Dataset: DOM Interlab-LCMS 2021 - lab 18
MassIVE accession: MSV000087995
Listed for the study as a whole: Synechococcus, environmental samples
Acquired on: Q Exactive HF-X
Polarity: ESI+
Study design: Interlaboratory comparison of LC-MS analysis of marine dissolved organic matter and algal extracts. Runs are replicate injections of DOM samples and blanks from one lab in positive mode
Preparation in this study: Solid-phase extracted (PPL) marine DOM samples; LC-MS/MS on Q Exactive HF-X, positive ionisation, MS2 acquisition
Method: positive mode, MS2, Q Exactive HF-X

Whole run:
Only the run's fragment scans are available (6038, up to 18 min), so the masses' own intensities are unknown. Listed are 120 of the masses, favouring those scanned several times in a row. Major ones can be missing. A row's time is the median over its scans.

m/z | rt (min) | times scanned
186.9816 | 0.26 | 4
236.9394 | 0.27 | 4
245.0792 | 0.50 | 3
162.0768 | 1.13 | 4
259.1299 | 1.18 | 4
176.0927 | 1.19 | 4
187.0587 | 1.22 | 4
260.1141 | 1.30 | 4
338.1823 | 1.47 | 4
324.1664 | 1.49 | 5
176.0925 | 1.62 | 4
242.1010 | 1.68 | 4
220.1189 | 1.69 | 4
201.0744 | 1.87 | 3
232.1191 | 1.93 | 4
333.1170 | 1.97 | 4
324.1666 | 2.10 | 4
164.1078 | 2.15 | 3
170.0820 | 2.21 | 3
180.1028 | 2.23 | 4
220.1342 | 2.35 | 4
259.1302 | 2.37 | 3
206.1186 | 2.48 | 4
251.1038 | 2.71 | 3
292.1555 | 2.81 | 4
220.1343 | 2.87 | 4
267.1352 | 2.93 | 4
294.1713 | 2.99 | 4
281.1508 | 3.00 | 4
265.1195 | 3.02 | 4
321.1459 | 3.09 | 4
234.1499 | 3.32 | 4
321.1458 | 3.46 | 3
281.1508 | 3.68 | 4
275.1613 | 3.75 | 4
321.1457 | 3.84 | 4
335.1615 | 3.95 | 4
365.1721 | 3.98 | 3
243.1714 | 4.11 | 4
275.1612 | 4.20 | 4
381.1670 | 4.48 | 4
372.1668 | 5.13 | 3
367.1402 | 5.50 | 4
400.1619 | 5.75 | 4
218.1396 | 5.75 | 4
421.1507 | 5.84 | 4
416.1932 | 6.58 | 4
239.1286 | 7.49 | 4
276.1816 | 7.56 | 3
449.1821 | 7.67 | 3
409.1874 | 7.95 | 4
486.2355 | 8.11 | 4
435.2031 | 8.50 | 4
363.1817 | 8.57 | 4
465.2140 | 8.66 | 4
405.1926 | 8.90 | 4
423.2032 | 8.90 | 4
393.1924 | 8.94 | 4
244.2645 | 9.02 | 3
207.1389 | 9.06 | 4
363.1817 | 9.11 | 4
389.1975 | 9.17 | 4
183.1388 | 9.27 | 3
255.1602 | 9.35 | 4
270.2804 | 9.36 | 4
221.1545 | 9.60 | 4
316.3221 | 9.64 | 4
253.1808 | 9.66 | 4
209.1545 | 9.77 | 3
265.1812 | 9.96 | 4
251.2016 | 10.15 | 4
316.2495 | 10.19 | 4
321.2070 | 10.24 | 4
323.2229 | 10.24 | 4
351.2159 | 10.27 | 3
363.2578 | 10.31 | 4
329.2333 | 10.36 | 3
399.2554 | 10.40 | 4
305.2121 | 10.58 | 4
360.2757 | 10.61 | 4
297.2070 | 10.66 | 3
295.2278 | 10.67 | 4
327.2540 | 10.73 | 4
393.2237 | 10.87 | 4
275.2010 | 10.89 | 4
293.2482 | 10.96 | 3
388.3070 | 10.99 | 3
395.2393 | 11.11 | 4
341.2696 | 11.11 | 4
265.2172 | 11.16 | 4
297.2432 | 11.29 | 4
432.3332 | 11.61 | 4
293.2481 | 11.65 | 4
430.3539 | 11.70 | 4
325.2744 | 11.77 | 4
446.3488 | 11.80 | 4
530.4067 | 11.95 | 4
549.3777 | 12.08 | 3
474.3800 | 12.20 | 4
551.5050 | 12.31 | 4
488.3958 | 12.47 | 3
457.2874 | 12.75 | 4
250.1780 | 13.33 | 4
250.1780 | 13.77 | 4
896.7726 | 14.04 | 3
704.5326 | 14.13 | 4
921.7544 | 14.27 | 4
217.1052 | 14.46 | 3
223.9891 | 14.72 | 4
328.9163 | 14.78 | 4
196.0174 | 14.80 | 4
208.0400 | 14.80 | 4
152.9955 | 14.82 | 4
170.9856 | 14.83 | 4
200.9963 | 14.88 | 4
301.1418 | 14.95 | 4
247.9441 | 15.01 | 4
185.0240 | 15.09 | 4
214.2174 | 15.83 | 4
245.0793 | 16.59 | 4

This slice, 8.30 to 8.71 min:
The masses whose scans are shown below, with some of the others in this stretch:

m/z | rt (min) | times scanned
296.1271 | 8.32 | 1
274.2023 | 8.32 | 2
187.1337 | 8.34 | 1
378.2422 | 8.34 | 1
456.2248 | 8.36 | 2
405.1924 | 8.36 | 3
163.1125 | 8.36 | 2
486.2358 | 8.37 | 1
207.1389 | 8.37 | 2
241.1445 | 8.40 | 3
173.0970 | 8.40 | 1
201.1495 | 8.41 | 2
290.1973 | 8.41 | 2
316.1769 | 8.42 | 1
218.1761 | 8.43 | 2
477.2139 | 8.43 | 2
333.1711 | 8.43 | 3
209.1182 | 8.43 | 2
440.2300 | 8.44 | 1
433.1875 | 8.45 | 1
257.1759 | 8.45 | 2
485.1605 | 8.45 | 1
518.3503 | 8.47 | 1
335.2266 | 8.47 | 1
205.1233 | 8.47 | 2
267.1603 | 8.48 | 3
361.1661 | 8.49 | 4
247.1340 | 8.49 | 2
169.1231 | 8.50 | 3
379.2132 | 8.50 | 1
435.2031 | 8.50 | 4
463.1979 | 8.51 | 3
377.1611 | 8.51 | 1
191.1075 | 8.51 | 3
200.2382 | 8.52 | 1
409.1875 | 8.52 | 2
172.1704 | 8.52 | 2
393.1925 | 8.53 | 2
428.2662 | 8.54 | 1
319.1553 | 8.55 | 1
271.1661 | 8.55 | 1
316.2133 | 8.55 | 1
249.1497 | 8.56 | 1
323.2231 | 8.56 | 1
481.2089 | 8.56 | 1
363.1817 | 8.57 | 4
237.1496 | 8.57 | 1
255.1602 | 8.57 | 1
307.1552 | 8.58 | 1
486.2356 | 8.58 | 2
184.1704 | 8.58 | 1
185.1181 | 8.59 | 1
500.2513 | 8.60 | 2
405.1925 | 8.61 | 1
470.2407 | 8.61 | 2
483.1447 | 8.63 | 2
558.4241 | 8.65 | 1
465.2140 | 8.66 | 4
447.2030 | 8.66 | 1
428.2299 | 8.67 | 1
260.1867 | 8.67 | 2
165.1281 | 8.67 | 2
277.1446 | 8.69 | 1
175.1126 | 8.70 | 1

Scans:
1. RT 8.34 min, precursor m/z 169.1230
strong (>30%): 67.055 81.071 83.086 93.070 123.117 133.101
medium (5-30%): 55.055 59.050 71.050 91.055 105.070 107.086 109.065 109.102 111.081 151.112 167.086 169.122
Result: The ion is C10H17O2+.

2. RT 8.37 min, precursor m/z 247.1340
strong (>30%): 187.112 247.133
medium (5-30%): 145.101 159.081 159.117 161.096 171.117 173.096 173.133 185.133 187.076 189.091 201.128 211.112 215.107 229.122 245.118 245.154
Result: The ion is C15H19O3+.

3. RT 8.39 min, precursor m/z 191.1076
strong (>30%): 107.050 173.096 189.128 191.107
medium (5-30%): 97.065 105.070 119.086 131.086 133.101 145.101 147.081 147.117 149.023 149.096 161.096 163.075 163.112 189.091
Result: The ion is C12H15O2+.

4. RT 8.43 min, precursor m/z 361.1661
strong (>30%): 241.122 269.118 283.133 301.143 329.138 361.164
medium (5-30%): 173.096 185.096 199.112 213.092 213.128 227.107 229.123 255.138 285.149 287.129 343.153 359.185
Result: The ion is C20H25O6+.

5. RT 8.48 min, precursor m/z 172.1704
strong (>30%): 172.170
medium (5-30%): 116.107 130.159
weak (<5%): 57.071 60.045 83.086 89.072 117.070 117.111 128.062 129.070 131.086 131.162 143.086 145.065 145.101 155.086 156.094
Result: Ion C10H22NO+, likely [M+H]+ of C10H21NO; structure open. Class: Carboxylic acids and derivatives.
Chance of each structure for C10H21NO [M+H]+:
  N,N-Dibutylacetamide, CCCCN(CCCC)C(C)=O: 0.18
  not listed: 0.82

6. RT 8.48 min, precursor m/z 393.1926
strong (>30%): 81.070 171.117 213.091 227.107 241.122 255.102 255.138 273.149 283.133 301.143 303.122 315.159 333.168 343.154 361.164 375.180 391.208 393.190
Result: Precursor loses H2O to 375.180, CH4O to 361.164. Ion C21H29O7+, likely [M+H]+ of C21H28O7; structure open.

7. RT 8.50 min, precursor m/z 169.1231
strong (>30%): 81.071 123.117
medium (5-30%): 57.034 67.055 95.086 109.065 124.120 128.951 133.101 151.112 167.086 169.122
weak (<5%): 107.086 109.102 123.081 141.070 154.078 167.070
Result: The ion is C10H17O2+.

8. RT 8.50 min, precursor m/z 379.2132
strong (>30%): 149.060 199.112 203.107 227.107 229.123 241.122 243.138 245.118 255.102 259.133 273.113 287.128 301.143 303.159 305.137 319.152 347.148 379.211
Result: Ion formula probably C21H31O6+.

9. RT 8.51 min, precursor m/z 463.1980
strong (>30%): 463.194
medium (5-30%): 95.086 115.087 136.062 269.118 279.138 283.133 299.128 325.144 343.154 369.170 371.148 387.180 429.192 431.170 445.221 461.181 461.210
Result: Precursor loses CH4O to 431.170, C6H12O6 to 283.133. Ion formula probably C24H31O9+.

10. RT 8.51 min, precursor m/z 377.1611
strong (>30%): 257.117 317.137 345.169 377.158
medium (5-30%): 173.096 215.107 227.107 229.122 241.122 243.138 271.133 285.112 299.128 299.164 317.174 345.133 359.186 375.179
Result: Precursor loses CH4O to 345.133, C6H10O5 to 215.107. Ion formula probably C20H25O7+.

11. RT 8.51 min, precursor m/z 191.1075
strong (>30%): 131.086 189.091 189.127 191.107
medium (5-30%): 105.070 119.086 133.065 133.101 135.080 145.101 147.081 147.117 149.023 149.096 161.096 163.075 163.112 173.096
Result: Precursor loses H2O to 173.096, CO to 163.112, CH2O2 to 145.101, C2H4O2 to 131.086. The ion is C12H15O2+.

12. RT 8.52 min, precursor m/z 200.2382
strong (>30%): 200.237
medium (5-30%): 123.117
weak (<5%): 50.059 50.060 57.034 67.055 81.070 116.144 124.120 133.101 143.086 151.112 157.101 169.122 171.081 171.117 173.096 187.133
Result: Ion formula probably C13H30N+.

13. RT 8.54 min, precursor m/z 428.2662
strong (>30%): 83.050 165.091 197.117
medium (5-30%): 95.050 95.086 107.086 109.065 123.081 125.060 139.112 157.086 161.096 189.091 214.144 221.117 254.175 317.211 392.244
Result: Precursor loses 2 H2O to 392.244. Ion C22H38NO7+, likely [M+H]+ of C22H37NO7; structure open.

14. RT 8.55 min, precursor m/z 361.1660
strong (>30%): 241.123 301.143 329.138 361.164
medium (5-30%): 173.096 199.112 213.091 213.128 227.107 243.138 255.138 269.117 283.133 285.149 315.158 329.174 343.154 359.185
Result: The ion is C20H25O6+.

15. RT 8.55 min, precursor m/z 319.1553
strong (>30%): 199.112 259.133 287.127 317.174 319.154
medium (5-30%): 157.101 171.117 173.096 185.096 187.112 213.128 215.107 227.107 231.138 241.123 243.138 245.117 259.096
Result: The ion is C18H23O5+.

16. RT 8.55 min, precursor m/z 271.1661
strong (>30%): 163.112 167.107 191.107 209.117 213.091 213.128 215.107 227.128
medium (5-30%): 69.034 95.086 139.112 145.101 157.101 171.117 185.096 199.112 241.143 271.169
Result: Small ions: 145.101 C11H13+, 95.086 C7H11+, 69.034 C4H5O+. Candidate ion formulas, none certain: C13H23N2O4+, score 0.25. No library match.

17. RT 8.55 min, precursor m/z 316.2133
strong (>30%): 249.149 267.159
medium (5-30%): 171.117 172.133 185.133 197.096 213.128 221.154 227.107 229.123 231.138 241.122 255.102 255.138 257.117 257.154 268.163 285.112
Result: Ion C16H30NO5+, likely [M+NH4]+ of C16H26O5; structure open.

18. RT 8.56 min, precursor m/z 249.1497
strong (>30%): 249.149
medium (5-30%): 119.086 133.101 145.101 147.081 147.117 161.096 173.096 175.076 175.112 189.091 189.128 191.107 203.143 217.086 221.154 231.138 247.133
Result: The ion is C15H21O3+.

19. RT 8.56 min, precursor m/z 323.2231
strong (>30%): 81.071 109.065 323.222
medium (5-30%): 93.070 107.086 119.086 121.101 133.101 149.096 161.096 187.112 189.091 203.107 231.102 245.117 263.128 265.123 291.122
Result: The ion is C19H31O4+.

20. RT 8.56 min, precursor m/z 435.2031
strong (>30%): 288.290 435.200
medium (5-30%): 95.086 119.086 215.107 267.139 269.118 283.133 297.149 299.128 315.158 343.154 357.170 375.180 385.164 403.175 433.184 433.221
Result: Precursor loses CH4O to 403.175, C2H4O2 to 375.180. Ion formula probably C23H31O8+.
Chance of each structure for C23H30O8 [M+H]+:
  C=C1C(=O)C23CC1C(O)C(OC(C)=O)C2C12COC(OC)C1C(C)(C)CCC2OC3=O: 0.09
  COC1OC(c2ccoc2)CC12C(C)C(=O)C(O)C1(COC(C)=O)C2CCCC12CO2: 0.03
  not listed: 0.88

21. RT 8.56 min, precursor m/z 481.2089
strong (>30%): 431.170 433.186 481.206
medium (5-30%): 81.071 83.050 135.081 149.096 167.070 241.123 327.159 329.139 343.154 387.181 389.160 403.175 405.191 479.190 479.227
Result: Ion formula probably C24H33O10+. This ion alone may not settle the call.

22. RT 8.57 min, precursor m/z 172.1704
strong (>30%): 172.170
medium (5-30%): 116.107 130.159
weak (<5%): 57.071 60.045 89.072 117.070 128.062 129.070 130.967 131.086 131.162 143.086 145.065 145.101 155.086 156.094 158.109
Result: Ion C10H22NO+, likely [M+H]+ of C10H21NO; structure open.
Chance of each structure for C10H21NO [M+H]+:
  N,N-Dibutylacetamide, CCCCN(CCCC)C(C)=O: 0.18
  not listed: 0.82

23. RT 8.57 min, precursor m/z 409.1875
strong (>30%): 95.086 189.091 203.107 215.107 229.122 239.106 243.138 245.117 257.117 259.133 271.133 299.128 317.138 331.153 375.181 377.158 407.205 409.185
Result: Precursor loses C6H12O6 to 229.122. Ion C21H29O8+, likely [M+H]+ of C21H28O8; structure open.

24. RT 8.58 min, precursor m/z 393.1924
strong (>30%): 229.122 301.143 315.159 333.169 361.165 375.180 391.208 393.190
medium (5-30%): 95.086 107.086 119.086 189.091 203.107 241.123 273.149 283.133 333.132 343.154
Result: Precursor loses CH4O to 361.165. Ion formula probably C21H29O7+.

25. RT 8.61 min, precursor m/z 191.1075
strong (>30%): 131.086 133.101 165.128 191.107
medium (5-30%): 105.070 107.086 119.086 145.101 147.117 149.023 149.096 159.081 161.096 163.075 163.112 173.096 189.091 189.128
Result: The ion is C12H15O2+.

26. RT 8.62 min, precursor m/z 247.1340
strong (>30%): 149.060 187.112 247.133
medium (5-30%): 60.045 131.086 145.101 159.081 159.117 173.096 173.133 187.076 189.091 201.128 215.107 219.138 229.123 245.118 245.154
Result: The ion is C15H19O3+.

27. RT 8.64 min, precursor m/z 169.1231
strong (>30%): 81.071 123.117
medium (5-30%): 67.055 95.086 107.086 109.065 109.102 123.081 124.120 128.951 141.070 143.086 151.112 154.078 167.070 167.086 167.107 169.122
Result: The ion is C10H17O2+.

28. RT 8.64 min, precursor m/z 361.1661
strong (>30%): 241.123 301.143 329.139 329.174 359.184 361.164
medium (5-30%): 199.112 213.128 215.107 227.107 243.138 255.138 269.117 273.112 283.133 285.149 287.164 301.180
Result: The ion is C20H25O6+.

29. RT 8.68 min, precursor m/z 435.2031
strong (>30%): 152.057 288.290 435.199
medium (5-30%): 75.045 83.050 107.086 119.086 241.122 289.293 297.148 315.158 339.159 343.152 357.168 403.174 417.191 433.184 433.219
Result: Precursor loses H2O to 417.191. Small ions: 119.086 C9H11+, 107.086 C8H11+, 83.050 C5H7O+, 75.045 C3H7O2+. No confident formula. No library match.

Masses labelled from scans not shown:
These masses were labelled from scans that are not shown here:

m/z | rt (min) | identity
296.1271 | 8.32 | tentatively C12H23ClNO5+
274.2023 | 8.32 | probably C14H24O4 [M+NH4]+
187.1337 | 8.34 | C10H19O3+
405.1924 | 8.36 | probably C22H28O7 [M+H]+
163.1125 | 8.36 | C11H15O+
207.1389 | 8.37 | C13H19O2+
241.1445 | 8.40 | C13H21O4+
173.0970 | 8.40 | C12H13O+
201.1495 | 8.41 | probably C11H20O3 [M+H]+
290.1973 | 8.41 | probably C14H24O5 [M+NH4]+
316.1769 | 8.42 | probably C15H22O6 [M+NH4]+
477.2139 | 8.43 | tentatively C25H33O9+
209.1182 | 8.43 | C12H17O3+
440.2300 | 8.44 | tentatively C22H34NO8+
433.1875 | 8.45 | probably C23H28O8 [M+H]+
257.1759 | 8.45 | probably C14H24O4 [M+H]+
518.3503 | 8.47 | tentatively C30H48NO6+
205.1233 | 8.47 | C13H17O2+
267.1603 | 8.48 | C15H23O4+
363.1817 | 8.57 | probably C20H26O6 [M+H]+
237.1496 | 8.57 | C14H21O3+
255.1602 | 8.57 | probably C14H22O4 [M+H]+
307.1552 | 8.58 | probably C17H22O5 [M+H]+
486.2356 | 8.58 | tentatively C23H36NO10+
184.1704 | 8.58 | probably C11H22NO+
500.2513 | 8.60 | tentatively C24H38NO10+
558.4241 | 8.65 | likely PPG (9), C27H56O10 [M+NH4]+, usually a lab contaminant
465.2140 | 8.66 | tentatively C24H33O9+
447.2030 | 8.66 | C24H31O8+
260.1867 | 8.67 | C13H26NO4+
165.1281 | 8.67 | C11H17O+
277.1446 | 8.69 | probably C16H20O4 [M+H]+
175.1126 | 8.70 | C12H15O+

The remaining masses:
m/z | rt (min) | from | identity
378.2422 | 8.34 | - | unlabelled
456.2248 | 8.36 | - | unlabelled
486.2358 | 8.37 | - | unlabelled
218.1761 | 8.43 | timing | probably [M+NH4]+ of the molecule that gives 201.1495 (C11H20O3)
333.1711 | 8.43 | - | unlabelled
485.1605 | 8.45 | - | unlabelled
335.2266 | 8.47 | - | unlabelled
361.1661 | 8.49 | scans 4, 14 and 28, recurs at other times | C20H25O6+ (perhaps background, or a peak's tail)
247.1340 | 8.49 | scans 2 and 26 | C15H19O3+
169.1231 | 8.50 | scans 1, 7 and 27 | C10H17O2+
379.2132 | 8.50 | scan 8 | tentatively C21H31O6+
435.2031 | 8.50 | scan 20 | tentatively C23H31O8+
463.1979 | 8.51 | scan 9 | tentatively C24H31O9+
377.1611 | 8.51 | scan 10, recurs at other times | tentatively C20H25O7+ (perhaps background, or a peak's tail)
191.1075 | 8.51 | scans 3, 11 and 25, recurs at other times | C12H15O2+ (perhaps background, or a peak's tail)
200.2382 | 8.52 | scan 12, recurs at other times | tentatively C13H30N+ (perhaps background, or a peak's tail)
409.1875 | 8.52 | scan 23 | probably C21H28O8 [M+H]+
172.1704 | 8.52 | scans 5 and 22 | probably C10H21NO [M+H]+
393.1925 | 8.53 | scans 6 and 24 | probably C21H28O7 [M+H]+
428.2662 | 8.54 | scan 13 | probably C22H37NO7 [M+H]+
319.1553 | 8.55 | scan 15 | C18H23O5+
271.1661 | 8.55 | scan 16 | unlabelled
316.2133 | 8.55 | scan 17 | probably C16H26O5 [M+NH4]+
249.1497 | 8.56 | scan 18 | C15H21O3+
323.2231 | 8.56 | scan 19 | C19H31O4+
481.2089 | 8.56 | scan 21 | tentatively C24H33O10+
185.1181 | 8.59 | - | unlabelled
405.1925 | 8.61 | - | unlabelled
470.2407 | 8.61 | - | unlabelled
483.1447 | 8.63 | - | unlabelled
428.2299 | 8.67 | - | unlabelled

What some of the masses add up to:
- At 8.41 min, 2 masses probably come from one molecule, C11H20O3: 201.1495 [M+H]+ and 218.1761 [M+NH4]+.